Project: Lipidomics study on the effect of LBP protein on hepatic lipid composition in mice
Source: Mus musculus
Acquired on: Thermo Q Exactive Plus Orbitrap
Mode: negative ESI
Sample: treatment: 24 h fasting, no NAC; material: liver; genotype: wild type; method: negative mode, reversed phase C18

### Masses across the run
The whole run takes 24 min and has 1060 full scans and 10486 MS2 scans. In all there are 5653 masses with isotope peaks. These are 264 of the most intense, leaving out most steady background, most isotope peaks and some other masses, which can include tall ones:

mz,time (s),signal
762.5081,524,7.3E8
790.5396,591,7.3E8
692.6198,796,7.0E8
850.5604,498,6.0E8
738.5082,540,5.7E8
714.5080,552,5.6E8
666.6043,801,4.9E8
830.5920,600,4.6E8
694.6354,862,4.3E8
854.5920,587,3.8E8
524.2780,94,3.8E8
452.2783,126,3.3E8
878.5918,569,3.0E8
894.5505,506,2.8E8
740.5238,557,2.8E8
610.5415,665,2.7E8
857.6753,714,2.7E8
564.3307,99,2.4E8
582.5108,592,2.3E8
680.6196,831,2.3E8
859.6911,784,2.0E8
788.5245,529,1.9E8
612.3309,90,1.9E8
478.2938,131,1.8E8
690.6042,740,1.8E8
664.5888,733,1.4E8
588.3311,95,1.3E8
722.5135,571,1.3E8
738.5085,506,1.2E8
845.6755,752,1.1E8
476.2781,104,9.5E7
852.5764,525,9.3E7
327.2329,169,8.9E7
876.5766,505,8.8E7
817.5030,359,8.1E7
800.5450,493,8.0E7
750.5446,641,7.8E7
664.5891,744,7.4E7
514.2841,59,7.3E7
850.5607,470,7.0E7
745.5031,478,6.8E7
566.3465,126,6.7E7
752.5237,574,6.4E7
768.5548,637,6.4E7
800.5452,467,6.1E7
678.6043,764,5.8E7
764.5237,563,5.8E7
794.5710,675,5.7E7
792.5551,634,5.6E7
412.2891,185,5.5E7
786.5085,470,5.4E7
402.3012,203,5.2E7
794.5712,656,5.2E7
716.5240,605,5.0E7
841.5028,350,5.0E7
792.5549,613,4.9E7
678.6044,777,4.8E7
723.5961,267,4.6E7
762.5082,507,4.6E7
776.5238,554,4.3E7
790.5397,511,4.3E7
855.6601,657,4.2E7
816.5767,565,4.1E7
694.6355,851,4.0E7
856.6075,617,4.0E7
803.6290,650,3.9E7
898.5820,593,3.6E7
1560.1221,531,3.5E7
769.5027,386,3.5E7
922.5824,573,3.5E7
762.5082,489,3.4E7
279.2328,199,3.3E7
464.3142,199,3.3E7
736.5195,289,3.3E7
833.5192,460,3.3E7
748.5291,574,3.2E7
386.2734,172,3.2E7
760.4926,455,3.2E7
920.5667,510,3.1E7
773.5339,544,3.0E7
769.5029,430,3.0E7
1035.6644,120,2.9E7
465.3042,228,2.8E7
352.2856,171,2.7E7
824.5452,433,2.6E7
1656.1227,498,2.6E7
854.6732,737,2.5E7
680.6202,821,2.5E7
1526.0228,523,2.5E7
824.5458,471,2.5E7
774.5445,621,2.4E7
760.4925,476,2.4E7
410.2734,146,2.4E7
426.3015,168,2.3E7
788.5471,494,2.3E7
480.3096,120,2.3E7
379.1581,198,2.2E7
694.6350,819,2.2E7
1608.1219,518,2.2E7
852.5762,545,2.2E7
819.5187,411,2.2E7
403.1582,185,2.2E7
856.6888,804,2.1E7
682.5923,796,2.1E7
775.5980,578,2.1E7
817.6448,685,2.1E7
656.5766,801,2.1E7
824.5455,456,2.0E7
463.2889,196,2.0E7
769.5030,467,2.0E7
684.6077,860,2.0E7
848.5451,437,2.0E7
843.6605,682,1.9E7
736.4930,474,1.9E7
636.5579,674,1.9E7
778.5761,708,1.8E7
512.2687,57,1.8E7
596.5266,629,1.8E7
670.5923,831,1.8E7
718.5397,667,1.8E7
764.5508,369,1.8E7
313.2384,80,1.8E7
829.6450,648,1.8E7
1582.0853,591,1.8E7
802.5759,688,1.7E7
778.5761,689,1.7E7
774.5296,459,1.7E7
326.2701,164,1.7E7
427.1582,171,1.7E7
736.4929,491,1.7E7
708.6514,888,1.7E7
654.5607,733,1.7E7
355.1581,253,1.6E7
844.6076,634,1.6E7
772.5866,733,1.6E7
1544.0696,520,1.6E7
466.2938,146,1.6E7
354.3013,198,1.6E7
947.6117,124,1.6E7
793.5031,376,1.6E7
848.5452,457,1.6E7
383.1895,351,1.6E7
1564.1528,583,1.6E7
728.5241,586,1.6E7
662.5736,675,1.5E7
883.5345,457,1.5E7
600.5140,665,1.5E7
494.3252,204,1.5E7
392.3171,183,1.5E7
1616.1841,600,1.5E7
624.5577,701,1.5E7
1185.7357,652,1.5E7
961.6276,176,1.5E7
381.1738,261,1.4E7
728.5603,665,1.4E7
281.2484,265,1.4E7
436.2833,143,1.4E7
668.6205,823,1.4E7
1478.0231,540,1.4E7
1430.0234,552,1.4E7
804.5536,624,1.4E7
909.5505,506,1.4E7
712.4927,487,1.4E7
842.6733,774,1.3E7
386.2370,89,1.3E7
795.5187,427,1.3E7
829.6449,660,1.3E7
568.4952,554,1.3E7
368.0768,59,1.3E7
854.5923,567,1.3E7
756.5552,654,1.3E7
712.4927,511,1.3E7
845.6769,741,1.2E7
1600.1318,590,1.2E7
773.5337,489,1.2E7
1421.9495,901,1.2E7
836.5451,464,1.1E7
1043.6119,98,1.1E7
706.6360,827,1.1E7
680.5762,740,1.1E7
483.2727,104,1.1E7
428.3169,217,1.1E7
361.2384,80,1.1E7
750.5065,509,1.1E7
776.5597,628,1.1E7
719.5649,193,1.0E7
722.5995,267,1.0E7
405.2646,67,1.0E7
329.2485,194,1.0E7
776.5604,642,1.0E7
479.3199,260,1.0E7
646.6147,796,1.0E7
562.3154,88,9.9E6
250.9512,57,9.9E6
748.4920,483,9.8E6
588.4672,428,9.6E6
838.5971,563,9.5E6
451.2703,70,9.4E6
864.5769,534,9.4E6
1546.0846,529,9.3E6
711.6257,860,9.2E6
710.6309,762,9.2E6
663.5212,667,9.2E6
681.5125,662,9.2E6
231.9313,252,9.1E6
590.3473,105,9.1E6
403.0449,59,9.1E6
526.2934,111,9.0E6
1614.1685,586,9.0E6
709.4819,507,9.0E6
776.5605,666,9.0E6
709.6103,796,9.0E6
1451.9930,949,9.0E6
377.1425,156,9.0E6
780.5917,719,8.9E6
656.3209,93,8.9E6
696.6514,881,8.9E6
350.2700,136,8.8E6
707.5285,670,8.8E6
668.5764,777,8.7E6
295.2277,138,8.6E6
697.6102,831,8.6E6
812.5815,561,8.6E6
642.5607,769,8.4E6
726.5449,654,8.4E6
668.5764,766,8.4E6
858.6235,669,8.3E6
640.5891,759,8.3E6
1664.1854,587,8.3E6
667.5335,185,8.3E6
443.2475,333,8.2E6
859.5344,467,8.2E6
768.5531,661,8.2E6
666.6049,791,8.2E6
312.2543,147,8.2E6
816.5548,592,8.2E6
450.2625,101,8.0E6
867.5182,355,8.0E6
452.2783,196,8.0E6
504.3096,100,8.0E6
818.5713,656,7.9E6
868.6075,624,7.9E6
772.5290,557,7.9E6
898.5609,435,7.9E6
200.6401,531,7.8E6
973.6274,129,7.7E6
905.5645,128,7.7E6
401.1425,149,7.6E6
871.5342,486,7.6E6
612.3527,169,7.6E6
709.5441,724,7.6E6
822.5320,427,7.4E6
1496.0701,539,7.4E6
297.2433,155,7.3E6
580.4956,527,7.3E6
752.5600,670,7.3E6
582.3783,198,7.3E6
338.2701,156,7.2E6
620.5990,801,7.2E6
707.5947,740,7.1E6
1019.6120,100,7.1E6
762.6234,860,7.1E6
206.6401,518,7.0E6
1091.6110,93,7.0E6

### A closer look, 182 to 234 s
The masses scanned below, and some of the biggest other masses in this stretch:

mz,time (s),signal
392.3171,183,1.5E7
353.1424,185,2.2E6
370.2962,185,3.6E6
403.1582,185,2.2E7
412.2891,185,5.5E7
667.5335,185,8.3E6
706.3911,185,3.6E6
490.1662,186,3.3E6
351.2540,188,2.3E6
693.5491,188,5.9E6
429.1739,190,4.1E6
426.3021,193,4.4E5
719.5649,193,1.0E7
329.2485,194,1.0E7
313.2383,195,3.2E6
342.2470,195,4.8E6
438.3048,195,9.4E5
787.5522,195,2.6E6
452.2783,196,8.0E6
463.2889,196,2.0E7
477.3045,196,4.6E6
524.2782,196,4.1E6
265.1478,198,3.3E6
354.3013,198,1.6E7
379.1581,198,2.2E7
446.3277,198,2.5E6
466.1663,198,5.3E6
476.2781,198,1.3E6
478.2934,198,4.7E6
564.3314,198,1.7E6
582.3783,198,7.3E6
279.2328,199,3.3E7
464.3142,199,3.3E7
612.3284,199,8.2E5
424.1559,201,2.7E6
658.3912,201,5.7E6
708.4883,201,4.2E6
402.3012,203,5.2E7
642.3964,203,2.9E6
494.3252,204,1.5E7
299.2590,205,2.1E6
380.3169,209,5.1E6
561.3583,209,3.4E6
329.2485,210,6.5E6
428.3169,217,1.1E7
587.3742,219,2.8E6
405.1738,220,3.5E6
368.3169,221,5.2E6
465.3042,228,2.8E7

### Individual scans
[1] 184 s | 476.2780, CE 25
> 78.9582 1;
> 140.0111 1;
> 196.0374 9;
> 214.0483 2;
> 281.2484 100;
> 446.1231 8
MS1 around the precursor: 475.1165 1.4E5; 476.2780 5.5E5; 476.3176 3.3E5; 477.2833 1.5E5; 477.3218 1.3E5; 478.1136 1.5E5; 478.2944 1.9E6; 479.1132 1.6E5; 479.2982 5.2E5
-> Probably LPE 18:2, C23H44NO7P, as [M-H]-. Estimated probability 0.86.
Fragment ions: 281.2484: C18H33O2-; 196.0374: C5H11NO5P-

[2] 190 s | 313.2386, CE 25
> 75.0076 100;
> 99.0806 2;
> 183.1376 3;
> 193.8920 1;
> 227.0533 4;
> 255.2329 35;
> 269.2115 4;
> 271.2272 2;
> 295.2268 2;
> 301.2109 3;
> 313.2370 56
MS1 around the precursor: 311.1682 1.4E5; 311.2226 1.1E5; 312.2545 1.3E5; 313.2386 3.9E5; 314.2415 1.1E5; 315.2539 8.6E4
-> C18H33O4-; most likely C18H34O4 as [M-H]-. No structure assigned.

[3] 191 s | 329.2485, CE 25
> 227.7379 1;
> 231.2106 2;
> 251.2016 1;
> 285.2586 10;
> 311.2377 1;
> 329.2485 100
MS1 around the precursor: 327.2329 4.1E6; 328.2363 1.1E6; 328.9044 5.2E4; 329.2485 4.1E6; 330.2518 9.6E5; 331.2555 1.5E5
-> Probably FA 22:5, C22H34O2, as [M-H]-. Estimated probability 0.74.
Fragment ions: 329.2485: precursor; 311.2377: C22H31O- loss of H2O; 285.2586: C21H33- loss of CO2; 251.2016: C16H27O2- loss of C6H6; 231.2106: C17H27- loss of C5H6O2

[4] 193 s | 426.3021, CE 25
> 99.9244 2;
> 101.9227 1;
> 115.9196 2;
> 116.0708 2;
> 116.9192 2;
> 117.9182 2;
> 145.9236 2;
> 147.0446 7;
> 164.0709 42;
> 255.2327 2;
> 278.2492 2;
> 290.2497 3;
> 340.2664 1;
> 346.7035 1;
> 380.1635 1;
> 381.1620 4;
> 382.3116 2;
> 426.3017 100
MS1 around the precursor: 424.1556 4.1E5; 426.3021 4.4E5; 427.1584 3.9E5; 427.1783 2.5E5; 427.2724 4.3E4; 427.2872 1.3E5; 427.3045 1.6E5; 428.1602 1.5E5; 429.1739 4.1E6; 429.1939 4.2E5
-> A weak lead: FA 18:2 amide of phenylalanine, C27H41NO3, [M-H]-. Estimated probability 0.57.
Fragment ions: 426.3017: precursor; 382.3116: C26H40NO- loss of CO2; 255.2327: C16H31O2-; 164.0709: C9H10NO2-; 147.0446: C9H7O2-; 116.0708: C5H10NO2-

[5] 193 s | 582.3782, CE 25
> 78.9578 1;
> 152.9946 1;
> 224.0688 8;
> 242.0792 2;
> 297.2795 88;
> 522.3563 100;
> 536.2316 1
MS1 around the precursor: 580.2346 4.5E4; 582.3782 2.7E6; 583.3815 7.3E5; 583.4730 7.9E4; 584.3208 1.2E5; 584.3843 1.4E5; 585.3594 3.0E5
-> [M+HCOO]- of LPC 19:0, C27H56NO7P (rule-based lipid annotation).
Fragment ions: 522.3563: C26H53NO7P- loss of C2H4O2; 297.2795: C19H37O2-; 224.0688: C7H15NO5P-

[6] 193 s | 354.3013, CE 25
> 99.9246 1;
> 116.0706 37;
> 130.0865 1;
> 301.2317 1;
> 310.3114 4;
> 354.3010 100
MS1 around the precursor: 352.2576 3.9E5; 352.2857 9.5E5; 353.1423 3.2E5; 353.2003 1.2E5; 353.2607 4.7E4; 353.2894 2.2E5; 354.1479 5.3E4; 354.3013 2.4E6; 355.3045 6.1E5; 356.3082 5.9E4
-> [M-H]- of C21H41NO3; a weak lead is N-Palmitoyl valine, CCCCCCCCCCCCCCCC(=O)NC(C(=O)O)C(C)C or something close to it. Estimated probability 0.57. Likely class: Carboxylic acids and derivatives.
Fragment ions: 354.3010: precursor; 310.3114: C20H40NO- loss of CO2; 116.0706: C5H10NO2-

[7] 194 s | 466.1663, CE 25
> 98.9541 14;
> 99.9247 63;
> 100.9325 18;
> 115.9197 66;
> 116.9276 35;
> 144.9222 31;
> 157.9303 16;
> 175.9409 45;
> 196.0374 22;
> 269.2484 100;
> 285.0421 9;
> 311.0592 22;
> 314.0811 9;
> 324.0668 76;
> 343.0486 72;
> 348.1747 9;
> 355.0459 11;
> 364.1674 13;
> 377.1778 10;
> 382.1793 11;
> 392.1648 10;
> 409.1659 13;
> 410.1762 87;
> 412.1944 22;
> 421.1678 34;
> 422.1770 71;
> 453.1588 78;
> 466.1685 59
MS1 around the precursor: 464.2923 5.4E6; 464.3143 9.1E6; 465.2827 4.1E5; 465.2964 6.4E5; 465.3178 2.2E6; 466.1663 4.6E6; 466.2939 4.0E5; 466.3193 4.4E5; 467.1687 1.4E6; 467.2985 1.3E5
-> Losses from the precursor: CO2 to 422.1770, C2H2O3 to 392.1648. No confident formula. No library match.

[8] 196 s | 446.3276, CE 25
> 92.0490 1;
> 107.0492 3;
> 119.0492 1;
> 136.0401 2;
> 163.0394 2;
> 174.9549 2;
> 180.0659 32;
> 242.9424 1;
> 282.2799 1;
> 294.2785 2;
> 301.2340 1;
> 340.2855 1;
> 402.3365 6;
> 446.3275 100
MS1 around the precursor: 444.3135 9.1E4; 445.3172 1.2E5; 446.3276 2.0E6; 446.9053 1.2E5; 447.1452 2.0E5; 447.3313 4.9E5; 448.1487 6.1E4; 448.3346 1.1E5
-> [M-H]- of C27H45NO4; probably N-Stearoyl tyrosine, CCCCCCCCCCCCCCCCCC(=O)NC(Cc1ccc(O)cc1)C(=O)O or a near isomer. Estimated probability 0.79.
Fragment ions: 446.3275: precursor; 402.3365: C26H44NO2- loss of CO2; 180.0659: C9H10NO3-; 163.0394: C9H7O3-; 136.0401: C7H6NO2-; 107.0492: C7H7O-

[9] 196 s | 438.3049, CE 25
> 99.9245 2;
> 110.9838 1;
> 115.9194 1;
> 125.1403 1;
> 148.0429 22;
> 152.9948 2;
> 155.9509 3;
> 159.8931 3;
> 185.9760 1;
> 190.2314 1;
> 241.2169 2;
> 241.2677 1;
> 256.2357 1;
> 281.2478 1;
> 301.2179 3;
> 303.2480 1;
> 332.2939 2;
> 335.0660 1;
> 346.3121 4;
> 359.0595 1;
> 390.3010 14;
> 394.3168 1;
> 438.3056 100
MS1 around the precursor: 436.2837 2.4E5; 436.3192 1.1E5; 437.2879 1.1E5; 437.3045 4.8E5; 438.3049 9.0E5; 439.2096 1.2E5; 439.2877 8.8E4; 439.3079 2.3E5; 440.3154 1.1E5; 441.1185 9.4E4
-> C25H44NO3S-; most likely C25H45NO3S as [M-H]-. No structure assigned. Estimated probability 0.74.
Fragment ions: 438.3056: precursor; 390.3010: C24H40NO3- loss of CH4S; 346.3121: C23H40NO- loss of C2H4O2S; 301.2179: C20H29O2-; 281.2478: C18H33O2-; 241.2169: C15H29O2-; 148.0429: C5H10NO2S-

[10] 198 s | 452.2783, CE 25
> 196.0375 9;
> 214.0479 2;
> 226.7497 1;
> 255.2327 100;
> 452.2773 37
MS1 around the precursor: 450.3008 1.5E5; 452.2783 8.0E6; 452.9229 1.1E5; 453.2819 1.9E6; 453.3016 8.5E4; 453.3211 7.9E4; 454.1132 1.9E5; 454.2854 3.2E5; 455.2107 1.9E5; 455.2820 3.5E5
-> Probably LPE 16:0, C21H44NO7P, as [M-H]-. Estimated probability 0.77.
Fragment ions: 452.2773: precursor; 255.2327: C16H31O2-; 196.0375: C5H11NO5P-

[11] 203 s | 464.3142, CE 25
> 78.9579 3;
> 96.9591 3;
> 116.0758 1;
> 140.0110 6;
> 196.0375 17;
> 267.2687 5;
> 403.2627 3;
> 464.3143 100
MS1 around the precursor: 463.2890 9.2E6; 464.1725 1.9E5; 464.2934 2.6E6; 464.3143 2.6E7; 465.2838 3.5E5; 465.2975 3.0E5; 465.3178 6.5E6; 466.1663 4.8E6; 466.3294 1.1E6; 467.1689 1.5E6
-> The ion is C23H47NO6P-. Estimated probability 1.00.
Fragment ions: 464.3143: precursor; 403.2627: C21H40O5P- loss of C2H7NO; 267.2687: C18H35O-; 196.0375: C5H11NO5P-; 140.0110: C2H7NO4P-

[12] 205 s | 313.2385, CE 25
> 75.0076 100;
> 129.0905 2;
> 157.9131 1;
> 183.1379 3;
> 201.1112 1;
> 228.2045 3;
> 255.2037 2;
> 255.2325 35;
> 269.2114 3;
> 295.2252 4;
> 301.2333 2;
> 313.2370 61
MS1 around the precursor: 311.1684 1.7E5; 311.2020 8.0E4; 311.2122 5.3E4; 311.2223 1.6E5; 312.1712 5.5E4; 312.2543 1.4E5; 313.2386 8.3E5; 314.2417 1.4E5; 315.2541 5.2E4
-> C18H33O4-; most likely C18H34O4 as [M-H]-. No structure assigned.

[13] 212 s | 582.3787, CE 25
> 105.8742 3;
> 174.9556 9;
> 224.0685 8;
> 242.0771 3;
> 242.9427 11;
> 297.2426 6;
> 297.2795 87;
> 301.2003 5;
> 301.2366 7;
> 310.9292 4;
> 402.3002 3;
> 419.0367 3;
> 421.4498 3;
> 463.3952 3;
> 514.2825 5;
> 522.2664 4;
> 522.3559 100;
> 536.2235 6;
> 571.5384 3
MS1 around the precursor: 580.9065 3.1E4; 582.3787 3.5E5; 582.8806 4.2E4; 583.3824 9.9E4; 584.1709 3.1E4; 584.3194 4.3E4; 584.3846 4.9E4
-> lysophosphatidylcholine; LPC 19:0; C27H56NO7P; [M+HCOO]-.
Fragment ions: 522.3559: C26H53NO7P- loss of C2H4O2; 297.2795: C19H37O2-; 297.2426: C18H33O3-; 224.0685: C7H15NO5P-

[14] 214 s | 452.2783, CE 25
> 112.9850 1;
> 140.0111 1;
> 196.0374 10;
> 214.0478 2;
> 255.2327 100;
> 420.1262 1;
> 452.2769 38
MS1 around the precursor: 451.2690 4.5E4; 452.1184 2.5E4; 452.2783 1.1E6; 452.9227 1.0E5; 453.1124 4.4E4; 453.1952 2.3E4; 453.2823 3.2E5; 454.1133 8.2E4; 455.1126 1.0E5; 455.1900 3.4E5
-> LPE 16:0, C21H44NO7P, [M-H]-; lysophosphatidylethanolamine by its class-specific fragments.
Fragment ions: 452.2769: precursor; 255.2327: C16H31O2-; 196.0374: C5H11NO5P-

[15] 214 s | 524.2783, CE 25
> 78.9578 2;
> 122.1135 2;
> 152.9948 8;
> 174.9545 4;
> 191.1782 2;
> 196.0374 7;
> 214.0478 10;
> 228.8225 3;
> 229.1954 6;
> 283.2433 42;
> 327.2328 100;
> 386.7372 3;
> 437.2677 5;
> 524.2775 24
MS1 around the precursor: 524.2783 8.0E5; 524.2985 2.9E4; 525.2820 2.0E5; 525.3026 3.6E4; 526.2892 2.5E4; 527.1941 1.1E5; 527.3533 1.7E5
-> Lipid: LPE 22:6 (C27H44NO7P, [M-H]-).
Fragment ions: 524.2775: precursor; 327.2328: C22H31O2-; 283.2433: C21H31-; 229.1954: C17H25-; 214.0478: C5H13NO6P-; 196.0374: C5H11NO5P-; 152.9948: C3H6O5P-

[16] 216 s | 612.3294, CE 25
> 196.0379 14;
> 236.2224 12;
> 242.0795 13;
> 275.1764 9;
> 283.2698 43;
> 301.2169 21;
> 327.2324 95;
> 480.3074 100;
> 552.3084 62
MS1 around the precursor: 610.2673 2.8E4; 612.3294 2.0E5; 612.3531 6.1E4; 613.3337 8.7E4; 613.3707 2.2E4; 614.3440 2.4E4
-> Lipid: LPC 22:6 (C30H50NO7P, [M+HCOO]-).
Fragment ions: 552.3084: C29H47NO7P- loss of C2H4O2; 327.2324: C22H31O2-; 301.2169: C20H29O2-; 242.0795: C7H17NO6P-; 196.0379: C5H11NO5P-

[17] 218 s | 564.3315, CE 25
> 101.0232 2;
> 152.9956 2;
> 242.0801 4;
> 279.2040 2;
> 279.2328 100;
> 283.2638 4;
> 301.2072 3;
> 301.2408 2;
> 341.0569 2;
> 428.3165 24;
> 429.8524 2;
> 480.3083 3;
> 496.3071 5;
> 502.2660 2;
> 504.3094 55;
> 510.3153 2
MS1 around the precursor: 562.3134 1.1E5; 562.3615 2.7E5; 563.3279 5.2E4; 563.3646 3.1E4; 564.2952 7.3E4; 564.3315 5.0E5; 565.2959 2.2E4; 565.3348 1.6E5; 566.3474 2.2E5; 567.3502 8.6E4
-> LPC 18:2, C26H50NO7P, [M+HCOO]-; lysophosphatidylcholine by its class-specific fragments.
Fragment ions: 504.3094: C25H47NO7P- loss of C2H4O2; 279.2328: C18H31O2-

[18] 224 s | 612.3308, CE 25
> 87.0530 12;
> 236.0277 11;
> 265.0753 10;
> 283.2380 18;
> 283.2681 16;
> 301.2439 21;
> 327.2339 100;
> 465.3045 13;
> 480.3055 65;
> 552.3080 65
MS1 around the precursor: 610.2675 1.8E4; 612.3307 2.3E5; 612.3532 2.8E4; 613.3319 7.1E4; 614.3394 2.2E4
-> Fragments are those of a lysophosphatidylcholine. Mass fits LPC 22:6, C30H50NO7P, as [M+HCOO]-.
Fragment ions: 552.3080: C29H47NO7P- loss of C2H4O2

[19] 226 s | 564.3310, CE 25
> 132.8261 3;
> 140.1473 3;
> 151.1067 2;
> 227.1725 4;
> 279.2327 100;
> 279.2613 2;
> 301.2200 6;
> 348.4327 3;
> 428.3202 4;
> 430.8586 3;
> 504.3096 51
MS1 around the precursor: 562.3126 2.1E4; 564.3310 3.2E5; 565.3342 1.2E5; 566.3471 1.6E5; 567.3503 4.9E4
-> lysophosphatidylcholine; LPC 18:2; C26H50NO7P; [M+HCOO]-.
Fragment ions: 504.3096: C25H47NO7P- loss of C2H4O2; 279.2327: C18H31O2-

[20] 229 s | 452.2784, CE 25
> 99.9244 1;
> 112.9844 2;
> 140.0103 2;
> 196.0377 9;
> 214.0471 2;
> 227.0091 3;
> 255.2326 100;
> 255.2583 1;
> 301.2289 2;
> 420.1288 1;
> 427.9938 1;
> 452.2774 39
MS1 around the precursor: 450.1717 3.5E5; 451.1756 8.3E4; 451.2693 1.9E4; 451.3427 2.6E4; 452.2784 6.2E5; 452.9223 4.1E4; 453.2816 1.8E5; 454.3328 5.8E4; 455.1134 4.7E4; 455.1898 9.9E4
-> Fragments are those of a lysophosphatidylethanolamine. Mass fits LPE 16:0, C21H44NO7P, as [M-H]-. Branching and the place of the chain on the backbone are not determined.
Fragment ions: 452.2774: precursor; 255.2326: C16H31O2-; 196.0377: C5H11NO5P-

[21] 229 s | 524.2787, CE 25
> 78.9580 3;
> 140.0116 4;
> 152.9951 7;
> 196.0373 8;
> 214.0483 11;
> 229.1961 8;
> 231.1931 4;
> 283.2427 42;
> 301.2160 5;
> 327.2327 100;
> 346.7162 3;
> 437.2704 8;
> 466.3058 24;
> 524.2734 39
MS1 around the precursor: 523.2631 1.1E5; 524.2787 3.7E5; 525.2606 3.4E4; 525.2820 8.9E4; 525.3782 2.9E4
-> Level 3: LPE 22:6 | C27H44NO7P | [M-H]-.
Fragment ions: 524.2734: precursor; 327.2327: C22H31O2-; 283.2427: C21H31-; 229.1961: C17H25-; 214.0483: C5H13NO6P-; 196.0373: C5H11NO5P-; 152.9951: C3H6O5P-

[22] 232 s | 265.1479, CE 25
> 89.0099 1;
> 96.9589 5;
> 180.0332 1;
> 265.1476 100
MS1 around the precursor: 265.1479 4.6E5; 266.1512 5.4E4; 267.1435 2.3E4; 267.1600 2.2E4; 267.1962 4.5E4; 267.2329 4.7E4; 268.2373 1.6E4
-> Ion formula probably C12H25O4S-.

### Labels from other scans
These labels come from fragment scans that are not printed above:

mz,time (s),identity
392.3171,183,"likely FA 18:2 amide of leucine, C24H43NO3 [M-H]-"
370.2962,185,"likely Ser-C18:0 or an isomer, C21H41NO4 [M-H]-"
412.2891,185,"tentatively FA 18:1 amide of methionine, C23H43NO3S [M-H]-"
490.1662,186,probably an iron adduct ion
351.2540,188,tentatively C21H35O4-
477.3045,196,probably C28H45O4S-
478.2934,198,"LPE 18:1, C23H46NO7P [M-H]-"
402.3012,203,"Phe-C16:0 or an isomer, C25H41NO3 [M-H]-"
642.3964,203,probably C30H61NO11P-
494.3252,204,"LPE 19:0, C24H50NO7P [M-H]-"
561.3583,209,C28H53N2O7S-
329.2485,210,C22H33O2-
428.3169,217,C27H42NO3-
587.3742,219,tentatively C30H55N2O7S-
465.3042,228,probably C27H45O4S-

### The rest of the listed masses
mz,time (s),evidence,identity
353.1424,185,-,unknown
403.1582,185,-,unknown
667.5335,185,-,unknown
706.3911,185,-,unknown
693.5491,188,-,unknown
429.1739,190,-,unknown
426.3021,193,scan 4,"tentatively FA 18:2 amide of phenylalanine, C27H41NO3 [M-H]-"
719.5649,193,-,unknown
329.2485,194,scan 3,"likely FA 22:5, C22H34O2 [M-H]-"
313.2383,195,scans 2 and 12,probably C18H34O4 [M-H]-
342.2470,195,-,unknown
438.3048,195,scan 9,probably C25H45NO3S [M-H]-
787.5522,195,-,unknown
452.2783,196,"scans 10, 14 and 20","likely LPE 16:0, C21H44NO7P [M-H]-"
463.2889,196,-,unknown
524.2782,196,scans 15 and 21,"LPE 22:6, C27H44NO7P [M-H]-"
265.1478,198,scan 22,tentatively C12H25O4S-
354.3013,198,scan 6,"tentatively N-Palmitoyl valine or an isomer, C21H41NO3 [M-H]-"
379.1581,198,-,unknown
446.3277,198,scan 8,"likely N-Stearoyl tyrosine or an isomer, C27H45NO4 [M-H]-"
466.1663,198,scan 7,unknown
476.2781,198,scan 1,"likely LPE 18:2, C23H44NO7P [M-H]-"
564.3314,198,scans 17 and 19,"LPC 18:2, C26H50NO7P [M+HCOO]-"
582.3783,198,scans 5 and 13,"LPC 19:0, C27H56NO7P [M+HCOO]-"
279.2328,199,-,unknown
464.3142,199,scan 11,C23H47NO6P-
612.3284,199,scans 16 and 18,"LPC 22:6, C30H50NO7P [M+HCOO]-"
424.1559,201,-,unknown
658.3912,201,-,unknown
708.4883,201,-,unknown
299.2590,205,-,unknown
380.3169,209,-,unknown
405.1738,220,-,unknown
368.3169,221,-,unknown